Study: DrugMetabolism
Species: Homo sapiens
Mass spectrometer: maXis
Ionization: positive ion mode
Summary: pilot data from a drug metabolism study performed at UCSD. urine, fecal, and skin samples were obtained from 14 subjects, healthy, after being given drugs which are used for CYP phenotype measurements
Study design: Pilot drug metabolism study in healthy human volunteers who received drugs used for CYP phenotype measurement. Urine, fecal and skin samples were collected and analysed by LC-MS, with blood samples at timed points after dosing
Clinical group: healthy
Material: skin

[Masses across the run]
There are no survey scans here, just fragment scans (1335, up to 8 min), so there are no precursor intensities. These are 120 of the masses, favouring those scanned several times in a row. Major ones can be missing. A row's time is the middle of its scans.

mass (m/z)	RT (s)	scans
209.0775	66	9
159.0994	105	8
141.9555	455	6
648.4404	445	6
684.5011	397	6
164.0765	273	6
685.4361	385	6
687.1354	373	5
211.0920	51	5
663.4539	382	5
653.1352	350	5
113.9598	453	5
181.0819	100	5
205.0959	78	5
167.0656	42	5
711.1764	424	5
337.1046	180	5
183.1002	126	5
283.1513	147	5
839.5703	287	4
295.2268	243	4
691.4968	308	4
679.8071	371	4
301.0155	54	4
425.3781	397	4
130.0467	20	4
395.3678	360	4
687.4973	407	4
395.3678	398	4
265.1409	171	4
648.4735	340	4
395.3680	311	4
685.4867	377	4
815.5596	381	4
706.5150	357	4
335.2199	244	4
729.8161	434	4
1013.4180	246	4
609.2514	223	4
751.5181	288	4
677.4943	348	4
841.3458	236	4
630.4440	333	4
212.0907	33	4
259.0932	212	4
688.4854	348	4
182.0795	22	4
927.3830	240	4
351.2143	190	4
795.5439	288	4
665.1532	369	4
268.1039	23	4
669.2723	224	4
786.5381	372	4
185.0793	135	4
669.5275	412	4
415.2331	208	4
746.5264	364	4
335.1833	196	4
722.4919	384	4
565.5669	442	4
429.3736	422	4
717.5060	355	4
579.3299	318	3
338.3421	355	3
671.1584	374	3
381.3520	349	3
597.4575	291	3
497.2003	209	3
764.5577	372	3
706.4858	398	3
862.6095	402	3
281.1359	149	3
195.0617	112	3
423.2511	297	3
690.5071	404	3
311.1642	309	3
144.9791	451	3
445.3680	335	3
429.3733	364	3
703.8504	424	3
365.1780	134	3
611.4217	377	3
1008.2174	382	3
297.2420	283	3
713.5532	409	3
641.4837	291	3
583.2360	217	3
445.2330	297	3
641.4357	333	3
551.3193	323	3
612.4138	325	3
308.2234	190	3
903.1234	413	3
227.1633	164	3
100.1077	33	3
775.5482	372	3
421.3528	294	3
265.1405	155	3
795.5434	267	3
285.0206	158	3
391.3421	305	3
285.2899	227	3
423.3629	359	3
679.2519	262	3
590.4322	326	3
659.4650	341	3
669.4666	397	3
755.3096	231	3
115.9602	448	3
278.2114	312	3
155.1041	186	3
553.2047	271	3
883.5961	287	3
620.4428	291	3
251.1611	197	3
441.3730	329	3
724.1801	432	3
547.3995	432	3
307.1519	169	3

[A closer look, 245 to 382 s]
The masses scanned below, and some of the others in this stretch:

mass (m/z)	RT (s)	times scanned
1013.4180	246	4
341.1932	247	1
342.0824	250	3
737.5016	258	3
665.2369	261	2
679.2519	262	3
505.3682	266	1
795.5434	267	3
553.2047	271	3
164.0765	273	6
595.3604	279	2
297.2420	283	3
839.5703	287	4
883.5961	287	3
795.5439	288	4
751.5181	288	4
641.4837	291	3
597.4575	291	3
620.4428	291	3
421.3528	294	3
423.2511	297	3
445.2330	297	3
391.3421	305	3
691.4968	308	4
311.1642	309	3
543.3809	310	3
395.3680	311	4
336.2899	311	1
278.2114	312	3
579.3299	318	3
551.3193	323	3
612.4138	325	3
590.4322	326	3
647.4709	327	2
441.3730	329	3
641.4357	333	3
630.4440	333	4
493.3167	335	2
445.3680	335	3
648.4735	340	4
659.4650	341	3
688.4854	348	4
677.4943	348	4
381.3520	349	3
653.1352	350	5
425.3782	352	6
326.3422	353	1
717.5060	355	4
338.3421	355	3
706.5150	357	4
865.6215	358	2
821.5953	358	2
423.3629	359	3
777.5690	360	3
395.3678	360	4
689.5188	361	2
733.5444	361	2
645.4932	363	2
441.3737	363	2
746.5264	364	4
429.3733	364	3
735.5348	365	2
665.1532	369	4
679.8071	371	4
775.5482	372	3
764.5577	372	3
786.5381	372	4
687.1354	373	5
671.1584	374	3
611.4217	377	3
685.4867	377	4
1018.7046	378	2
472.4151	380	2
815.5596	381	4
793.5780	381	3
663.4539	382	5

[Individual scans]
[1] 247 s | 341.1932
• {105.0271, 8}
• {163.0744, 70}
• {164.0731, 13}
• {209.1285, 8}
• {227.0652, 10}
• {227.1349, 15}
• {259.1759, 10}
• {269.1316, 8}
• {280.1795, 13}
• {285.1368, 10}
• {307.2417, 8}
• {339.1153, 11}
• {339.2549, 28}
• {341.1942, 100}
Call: Not annotated.

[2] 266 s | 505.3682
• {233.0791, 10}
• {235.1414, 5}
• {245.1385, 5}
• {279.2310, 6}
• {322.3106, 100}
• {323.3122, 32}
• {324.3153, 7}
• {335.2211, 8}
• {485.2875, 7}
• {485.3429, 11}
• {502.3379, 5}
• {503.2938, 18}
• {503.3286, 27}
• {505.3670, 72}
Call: Ion formula C26H53N2O5S+; adduct and structure open. This scan alone may not settle the call. (p = 0.95).
Chance of each structure for C26H52N2O5S [M+H]+:
CCCCCCCCC=CCCCCCCCC(=O)NCCC[N+](C)(C)CC(O)CS(=O)(=O)[O-] (42%)
something else (58%)
Fragment ions:
m/z 505.3670 C26H53N2O5S+ (precursor)
m/z 335.2211 C17H35O4S+
m/z 322.3106 C21H40NO+
m/z 279.2310 C18H31O2+
m/z 245.1385 C12H21O5+
m/z 235.1414 C13H19N2O2+

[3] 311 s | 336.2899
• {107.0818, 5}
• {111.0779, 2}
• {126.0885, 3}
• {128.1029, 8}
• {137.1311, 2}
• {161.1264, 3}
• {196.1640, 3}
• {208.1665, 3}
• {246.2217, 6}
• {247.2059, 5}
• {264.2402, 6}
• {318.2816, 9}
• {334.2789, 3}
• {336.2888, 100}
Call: Best ion formula, uncertain: C21H38NO2+.

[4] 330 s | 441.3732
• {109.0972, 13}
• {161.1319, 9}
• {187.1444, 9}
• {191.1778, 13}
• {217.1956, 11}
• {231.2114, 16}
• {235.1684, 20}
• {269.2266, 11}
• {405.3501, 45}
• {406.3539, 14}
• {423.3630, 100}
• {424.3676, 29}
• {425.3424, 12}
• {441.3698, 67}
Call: Ion formula C30H49O2+; adduct and structure open. (p = 1.00).
Fragment ions:
m/z 441.3698 C30H49O2+ (precursor)
m/z 425.3424 C29H45O2+ (loss of CH4)
m/z 423.3630 C30H47O+ (loss of H2O)
m/z 405.3501 C30H45+ (loss of 2 H2O)
m/z 269.2266 C20H29+
m/z 235.1684 C15H23O2+
m/z 231.2114 C17H27+
m/z 217.1956 C16H25+
m/z 191.1778 C14H23+
m/z 161.1319 C12H17+

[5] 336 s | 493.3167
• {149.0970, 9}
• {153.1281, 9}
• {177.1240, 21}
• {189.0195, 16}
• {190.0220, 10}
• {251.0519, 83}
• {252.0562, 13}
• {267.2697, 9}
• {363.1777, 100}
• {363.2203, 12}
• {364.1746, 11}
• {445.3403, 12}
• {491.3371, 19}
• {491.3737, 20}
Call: Tentatively Sinapic acid, CCCCC(CC)COC(=O)C(=Cc1cc(OC)c(O)c(OC)c1)C(=O)OCC(CC)CCCC or a related isomer (C28H44O7, [M+H]+). (p = 0.58).
Chance of each structure for C28H44O7 [M+H]+:
Sinapic acid, CCCCC(CC)COC(=O)C(=Cc1cc(OC)c(O)c(OC)c1)C(=O)OCC(CC)CCCC (43%)
something else (57%)
Fragment ions:
m/z 363.1777 C20H27O6+
m/z 267.2697 C18H35O+
m/z 251.0519 C12H11O6+
m/z 153.1281 C10H17O+
m/z 149.0970 C10H13O+

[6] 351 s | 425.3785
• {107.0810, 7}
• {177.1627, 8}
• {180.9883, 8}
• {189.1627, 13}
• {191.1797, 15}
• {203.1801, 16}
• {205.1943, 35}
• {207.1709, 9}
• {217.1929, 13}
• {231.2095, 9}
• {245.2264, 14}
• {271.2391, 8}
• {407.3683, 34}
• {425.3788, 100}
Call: Ion formula C30H49O+; adduct and structure open. (p = 1.00). Class: Prenol lipids.
Fragment ions:
m/z 425.3788 C30H49O+ (precursor)
m/z 407.3683 C30H47+ (loss of H2O)
m/z 271.2391 C20H31+
m/z 245.2264 C18H29+
m/z 231.2095 C17H27+
m/z 217.1929 C16H25+
m/z 205.1943 C15H25+
m/z 203.1801 C15H23+
m/z 191.1797 C14H23+
m/z 189.1627 C14H21+
m/z 177.1627 C13H21+

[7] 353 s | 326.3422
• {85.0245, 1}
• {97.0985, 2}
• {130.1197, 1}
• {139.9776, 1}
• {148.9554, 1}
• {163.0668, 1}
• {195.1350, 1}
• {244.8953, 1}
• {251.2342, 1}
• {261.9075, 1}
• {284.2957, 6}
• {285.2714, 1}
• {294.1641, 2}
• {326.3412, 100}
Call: Best ion formula, uncertain: C21H44NO+.

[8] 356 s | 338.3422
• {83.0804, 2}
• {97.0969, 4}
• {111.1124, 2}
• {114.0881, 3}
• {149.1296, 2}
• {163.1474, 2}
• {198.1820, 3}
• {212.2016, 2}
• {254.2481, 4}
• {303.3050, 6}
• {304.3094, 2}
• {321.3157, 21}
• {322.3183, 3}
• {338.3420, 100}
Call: Ion C22H44NO+, likely [M+H]+ of C22H43NO; structure open. (p = 0.96). Class: Fatty Acyls.
Fragment ions:
m/z 338.3420 C22H44NO+ (precursor)
m/z 321.3157 C22H41O+ (loss of NH3)
m/z 303.3050 C22H39+ (loss of H2O + NH3)
m/z 254.2481 C16H32NO+ (loss of C6H12)
m/z 212.2016 C13H26NO+
m/z 163.1474 C12H19+

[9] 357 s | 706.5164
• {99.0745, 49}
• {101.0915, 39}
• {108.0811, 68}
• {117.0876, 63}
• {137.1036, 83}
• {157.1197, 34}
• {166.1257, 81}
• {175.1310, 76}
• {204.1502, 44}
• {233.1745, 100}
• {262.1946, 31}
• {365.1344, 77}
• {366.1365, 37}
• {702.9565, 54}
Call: Best ion formula, uncertain: C41H73NO6P+. Another ion of the same compound would help confirm this. Much of the strong signal is not assigned to this ion.

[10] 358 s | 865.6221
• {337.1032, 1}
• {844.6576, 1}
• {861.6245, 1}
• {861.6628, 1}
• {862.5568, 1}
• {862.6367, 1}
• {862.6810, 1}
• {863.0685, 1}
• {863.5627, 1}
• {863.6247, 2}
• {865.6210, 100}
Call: Best ion formula, uncertain: C44H90NaO14+. Another ion of the same compound would help confirm this.

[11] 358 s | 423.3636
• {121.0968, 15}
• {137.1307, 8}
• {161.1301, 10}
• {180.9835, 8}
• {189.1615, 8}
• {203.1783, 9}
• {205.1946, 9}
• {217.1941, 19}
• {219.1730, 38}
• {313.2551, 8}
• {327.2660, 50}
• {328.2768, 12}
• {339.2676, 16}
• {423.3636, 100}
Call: Ion C30H47O+, likely [M+H]+ of C30H46O; structure open. (p = 0.83).
Fragment ions:
m/z 423.3636 C30H47O+ (precursor)
m/z 339.2676 C24H35O+ (loss of C6H12)
m/z 327.2660 C23H35O+ (loss of C7H12)
m/z 219.1730 C15H23O+
m/z 217.1941 C16H25+
m/z 205.1946 C15H25+
m/z 203.1783 C15H23+
m/z 189.1615 C14H21+
m/z 161.1301 C12H17+
m/z 137.1307 C10H17+

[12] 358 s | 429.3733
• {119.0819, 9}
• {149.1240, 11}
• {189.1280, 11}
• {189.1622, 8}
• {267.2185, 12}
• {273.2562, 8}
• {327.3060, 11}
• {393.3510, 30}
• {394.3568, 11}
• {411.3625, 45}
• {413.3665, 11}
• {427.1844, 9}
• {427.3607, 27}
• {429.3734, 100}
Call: Best ion formula, uncertain: C29H49O2+.

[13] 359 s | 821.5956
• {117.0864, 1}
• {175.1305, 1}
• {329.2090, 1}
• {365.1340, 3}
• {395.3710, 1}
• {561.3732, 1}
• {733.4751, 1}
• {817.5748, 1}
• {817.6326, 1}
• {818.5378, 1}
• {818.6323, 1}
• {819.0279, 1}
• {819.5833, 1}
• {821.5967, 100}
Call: Best ion formula, uncertain: C42H86NaO13+. Another ion of the same compound would help confirm this.

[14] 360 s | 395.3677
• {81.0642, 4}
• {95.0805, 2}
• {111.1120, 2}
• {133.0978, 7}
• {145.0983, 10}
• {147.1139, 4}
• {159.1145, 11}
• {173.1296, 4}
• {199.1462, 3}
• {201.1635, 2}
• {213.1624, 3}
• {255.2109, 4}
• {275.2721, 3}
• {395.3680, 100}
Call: Best ion formula, uncertain: C29H47+. This scan alone may not settle the call.

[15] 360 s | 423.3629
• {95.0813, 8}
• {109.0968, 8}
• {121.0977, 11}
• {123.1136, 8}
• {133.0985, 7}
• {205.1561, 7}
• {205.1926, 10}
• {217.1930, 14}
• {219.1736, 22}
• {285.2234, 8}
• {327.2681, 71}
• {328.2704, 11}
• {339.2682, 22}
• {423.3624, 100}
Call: Ion C30H47O+, likely [M+H]+ of C30H46O; structure open. (p = 0.84).
Fragment ions:
m/z 423.3624 C30H47O+ (precursor)
m/z 339.2682 C24H35O+ (loss of C6H12)
m/z 327.2681 C23H35O+ (loss of C7H12)
m/z 219.1736 C15H23O+
m/z 217.1930 C16H25+
m/z 205.1926 C15H25+
m/z 205.1561 C14H21O+

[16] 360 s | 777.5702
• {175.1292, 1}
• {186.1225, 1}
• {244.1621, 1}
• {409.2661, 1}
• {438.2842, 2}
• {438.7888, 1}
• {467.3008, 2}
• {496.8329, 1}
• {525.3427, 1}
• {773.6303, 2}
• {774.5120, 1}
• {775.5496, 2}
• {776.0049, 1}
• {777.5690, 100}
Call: Ion formula C40H82NaO12+; adduct and structure open. Another ion of the same compound would help confirm this.

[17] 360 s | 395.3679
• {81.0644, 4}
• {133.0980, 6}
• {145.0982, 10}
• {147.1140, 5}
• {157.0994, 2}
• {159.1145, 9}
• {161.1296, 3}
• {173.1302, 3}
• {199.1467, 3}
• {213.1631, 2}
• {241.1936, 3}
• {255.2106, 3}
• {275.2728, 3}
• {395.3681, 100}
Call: Best ion formula, uncertain: C29H47+.

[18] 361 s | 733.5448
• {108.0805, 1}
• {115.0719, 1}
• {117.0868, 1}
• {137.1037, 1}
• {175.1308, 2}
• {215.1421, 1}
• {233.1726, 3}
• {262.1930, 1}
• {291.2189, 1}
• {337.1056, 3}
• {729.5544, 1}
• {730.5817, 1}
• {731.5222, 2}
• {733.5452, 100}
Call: Best ion formula, uncertain: C38H78NaO11+. Another ion of the same compound would help confirm this.

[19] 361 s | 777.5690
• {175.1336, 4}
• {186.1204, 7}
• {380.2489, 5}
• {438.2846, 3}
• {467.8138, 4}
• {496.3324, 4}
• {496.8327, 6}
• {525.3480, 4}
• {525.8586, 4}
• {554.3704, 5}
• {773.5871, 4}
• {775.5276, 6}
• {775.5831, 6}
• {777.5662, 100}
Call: Ion formula C40H82NaO12+; adduct and structure open. Another ion of the same compound would help confirm this.

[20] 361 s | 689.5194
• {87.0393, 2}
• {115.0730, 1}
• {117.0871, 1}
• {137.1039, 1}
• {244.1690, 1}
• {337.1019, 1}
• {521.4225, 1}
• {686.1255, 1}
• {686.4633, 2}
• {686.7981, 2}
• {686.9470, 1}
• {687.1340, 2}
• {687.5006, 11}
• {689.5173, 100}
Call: Best ion formula, uncertain: C36H74NaO10+. Another ion of the same compound would help confirm this.

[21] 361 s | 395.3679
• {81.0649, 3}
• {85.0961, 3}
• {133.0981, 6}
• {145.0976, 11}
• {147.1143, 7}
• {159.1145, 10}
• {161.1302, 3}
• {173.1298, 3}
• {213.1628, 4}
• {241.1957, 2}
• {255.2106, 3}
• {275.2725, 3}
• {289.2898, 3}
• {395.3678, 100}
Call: Best ion formula, uncertain: C29H47+. This scan alone may not settle the call.

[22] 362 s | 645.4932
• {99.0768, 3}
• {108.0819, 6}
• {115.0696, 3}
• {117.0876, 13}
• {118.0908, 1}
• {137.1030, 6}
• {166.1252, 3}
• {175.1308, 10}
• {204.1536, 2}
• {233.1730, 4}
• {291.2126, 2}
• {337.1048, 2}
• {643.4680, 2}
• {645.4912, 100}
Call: Best ion formula, uncertain: C34H70NaO9+. Another ion of the same compound would help confirm this.

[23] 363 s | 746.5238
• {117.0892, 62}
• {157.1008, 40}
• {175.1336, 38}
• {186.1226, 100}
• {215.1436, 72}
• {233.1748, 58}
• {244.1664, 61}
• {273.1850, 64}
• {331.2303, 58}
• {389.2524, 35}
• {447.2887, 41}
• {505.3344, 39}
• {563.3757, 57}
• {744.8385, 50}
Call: By mass alone: 157.1008 C12H13+. Formula candidates: C43H72NO9+ 0.10.

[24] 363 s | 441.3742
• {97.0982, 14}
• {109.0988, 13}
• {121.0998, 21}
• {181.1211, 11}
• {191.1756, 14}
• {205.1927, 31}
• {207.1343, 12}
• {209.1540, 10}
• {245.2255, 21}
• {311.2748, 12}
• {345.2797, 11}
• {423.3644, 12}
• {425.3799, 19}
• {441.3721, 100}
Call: Best ion formula, uncertain: C30H49O2+.

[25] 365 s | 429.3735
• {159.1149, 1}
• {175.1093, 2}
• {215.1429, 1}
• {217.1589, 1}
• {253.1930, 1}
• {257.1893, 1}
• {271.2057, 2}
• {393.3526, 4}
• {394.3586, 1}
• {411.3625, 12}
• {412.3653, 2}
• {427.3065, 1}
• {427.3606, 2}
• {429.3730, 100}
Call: Ion formula C29H49O2+; adduct and structure open. (p = 1.00). Class: Steroids and steroid derivatives.
Fragment ions:
m/z 429.3730 C29H49O2+ (precursor)
m/z 411.3625 C29H47O+ (loss of H2O)
m/z 393.3526 C29H45+ (loss of 2 H2O)
m/z 271.2057 C19H27O+
m/z 257.1893 C18H25O+
m/z 217.1589 C15H21O+
m/z 215.1429 C15H19O+
m/z 175.1093 C12H15O+
m/z 159.1149 C12H15+

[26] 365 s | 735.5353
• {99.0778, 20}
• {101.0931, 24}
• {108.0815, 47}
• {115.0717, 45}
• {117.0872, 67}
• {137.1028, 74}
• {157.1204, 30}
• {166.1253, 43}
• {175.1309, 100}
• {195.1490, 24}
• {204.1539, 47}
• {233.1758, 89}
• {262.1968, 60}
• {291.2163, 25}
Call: By mass alone: 108.0815 C7H10N+.

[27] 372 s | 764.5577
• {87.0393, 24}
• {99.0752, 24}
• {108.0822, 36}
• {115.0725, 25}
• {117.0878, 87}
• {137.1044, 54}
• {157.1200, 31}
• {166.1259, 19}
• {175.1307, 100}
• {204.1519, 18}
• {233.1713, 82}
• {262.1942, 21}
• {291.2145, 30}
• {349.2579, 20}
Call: A weak lead: HexCer 36:2;O3, C42H79NO9, [M+Na]+. Another ion of the same compound would help confirm this. (p = 0.69).
Fragment ions:
m/z 349.2579 C18H37O6+
m/z 291.2145 C15H31O5+
m/z 233.1713 C12H25O4+
m/z 175.1307 C9H19O3+
m/z 157.1200 C9H17O2+

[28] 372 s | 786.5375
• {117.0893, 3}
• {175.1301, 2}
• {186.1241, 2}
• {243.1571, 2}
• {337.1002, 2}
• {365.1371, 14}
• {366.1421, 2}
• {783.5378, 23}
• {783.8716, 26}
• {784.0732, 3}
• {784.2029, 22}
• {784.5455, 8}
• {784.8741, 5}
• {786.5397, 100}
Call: Comes out with scan 27, and together they fit one molecule, C42H79NO9, as [M+Na]+ there and [M+2Na-H]+ here. Without that clue: Best ion formula, uncertain: C46H77NO7P+. Another ion of the same compound would help confirm this.

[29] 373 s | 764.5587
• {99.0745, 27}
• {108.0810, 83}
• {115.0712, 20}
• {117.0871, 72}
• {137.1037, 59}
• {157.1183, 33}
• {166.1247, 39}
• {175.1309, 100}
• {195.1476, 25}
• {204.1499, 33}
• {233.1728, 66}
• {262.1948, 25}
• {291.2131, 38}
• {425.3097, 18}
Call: Probably HexCer 36:2;O3, C42H79NO9, as [M+Na]+. Another ion of the same compound would help confirm this. (p = 0.73).
Fragment ions:
m/z 425.3097 C21H45O8+
m/z 291.2131 C15H31O5+
m/z 233.1728 C12H25O4+
m/z 175.1309 C9H19O3+
m/z 108.0810 C7H10N+

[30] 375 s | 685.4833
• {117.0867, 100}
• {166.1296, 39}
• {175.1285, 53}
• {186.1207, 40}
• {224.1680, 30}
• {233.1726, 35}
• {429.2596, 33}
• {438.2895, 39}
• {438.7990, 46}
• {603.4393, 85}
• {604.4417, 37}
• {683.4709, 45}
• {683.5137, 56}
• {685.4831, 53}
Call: Unknown.

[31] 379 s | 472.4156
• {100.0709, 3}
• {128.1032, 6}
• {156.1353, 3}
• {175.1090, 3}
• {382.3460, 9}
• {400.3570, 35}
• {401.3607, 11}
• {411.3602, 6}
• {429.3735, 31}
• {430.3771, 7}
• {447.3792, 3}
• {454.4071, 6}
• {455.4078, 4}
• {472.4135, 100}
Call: Best ion formula, uncertain: C31H54NO2+. (p = 0.58).
Fragment ions:
m/z 472.4135 C31H54NO2+ (precursor)
m/z 454.4071 C31H52NO+ (loss of H2O)
m/z 429.3735 C29H49O2+ (loss of C2H5N)
m/z 411.3602 C29H47O+ (loss of C2H7NO)
m/z 400.3570 C27H46NO+ (loss of C4H8O)
m/z 382.3460 C27H44N+ (loss of C4H10O2)

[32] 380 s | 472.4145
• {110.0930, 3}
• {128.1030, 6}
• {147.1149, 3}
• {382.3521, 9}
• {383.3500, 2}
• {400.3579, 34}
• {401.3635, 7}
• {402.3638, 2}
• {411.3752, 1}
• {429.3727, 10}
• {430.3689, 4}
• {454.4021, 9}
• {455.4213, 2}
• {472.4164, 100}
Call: Best ion formula, uncertain: C31H54NO2+. (p = 0.58).
Fragment ions:
m/z 472.4164 C31H54NO2+ (precursor)
m/z 454.4021 C31H52NO+ (loss of H2O)
m/z 430.3689 C28H48NO2+ (loss of C3H6)
m/z 429.3727 C29H49O2+ (loss of C2H5N)
m/z 400.3579 C27H46NO+ (loss of C4H8O)
m/z 147.1149 C11H15+

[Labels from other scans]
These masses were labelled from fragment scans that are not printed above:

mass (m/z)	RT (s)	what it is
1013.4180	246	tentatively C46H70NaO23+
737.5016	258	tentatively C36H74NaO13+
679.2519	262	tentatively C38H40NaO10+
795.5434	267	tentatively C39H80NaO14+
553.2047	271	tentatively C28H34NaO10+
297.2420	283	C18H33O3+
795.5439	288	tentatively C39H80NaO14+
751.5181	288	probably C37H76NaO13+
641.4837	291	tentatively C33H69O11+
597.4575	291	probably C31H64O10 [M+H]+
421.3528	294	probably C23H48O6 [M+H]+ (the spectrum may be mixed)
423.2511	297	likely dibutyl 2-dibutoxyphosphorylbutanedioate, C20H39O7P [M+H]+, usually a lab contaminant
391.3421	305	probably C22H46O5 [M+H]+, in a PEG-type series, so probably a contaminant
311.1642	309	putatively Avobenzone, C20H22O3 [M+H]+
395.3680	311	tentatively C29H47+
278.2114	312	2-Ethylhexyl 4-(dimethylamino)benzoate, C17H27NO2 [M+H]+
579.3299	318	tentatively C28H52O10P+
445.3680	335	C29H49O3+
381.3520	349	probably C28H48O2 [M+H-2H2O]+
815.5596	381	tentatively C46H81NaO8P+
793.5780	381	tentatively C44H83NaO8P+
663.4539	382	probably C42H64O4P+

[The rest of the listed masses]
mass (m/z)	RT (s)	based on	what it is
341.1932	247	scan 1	unknown
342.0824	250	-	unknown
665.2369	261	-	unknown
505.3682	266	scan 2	probably C26H53N2O5S+
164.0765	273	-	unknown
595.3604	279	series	probably a PEG-type polymer or detergent, in a series 44.026 Da apart in neutral mass
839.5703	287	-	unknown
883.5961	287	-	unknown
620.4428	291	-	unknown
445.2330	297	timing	probably [M+Na]+ of the molecule that gives 423.2511 (likely dibutyl 2-dibutoxyphosphorylbutanedioate), usually a lab contaminant
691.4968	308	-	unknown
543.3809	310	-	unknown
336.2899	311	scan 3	tentatively C21H38NO2+
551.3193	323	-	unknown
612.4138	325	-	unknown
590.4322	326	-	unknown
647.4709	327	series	probably a PEG-type polymer or detergent, in a series 44.026 Da apart in neutral mass
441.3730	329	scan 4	C30H49O2+
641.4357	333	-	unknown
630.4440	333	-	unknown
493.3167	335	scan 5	tentatively Sinapic acid or an isomer, C28H44O7 [M+H]+, usually a lab contaminant
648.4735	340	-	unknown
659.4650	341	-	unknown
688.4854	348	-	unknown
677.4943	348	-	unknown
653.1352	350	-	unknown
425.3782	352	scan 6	C30H49O+
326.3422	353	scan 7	tentatively C21H44NO+
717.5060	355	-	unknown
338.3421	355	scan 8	probably C22H43NO [M+H]+
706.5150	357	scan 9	tentatively C41H73NO6P+ (the spectrum may be mixed)
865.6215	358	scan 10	tentatively C44H90NaO14+
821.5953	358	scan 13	tentatively C42H86NaO13+
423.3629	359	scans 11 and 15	probably C30H46O [M+H]+
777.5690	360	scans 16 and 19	probably C40H82NaO12+
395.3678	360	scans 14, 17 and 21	tentatively C29H47+
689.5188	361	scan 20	tentatively C36H74NaO10+
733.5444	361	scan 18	tentatively C38H78NaO11+
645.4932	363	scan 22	tentatively C34H70NaO9+
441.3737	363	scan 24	tentatively C30H49O2+
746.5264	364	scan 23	unknown
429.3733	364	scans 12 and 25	tentatively C29H49O2+
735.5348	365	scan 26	unknown
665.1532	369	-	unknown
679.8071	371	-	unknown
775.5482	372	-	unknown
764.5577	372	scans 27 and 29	likely HexCer 36:2;O3, C42H79NO9 [M+Na]+
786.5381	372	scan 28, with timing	tentatively C46H77NO7P+, though it may just be [M+2Na-H]+ of the molecule that gives 764.5577 (likely HexCer 36:2;O3)
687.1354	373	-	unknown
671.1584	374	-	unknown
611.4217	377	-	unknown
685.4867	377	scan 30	unknown
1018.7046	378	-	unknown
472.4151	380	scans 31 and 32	tentatively C31H54NO2+

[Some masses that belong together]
- At 297 s, 2 masses probably come from one molecule, likely dibutyl 2-dibutoxyphosphorylbutanedioate (C20H39O7P), usually a lab contaminant: 423.2511 [M+H]+ and 445.2330 [M+Na]+.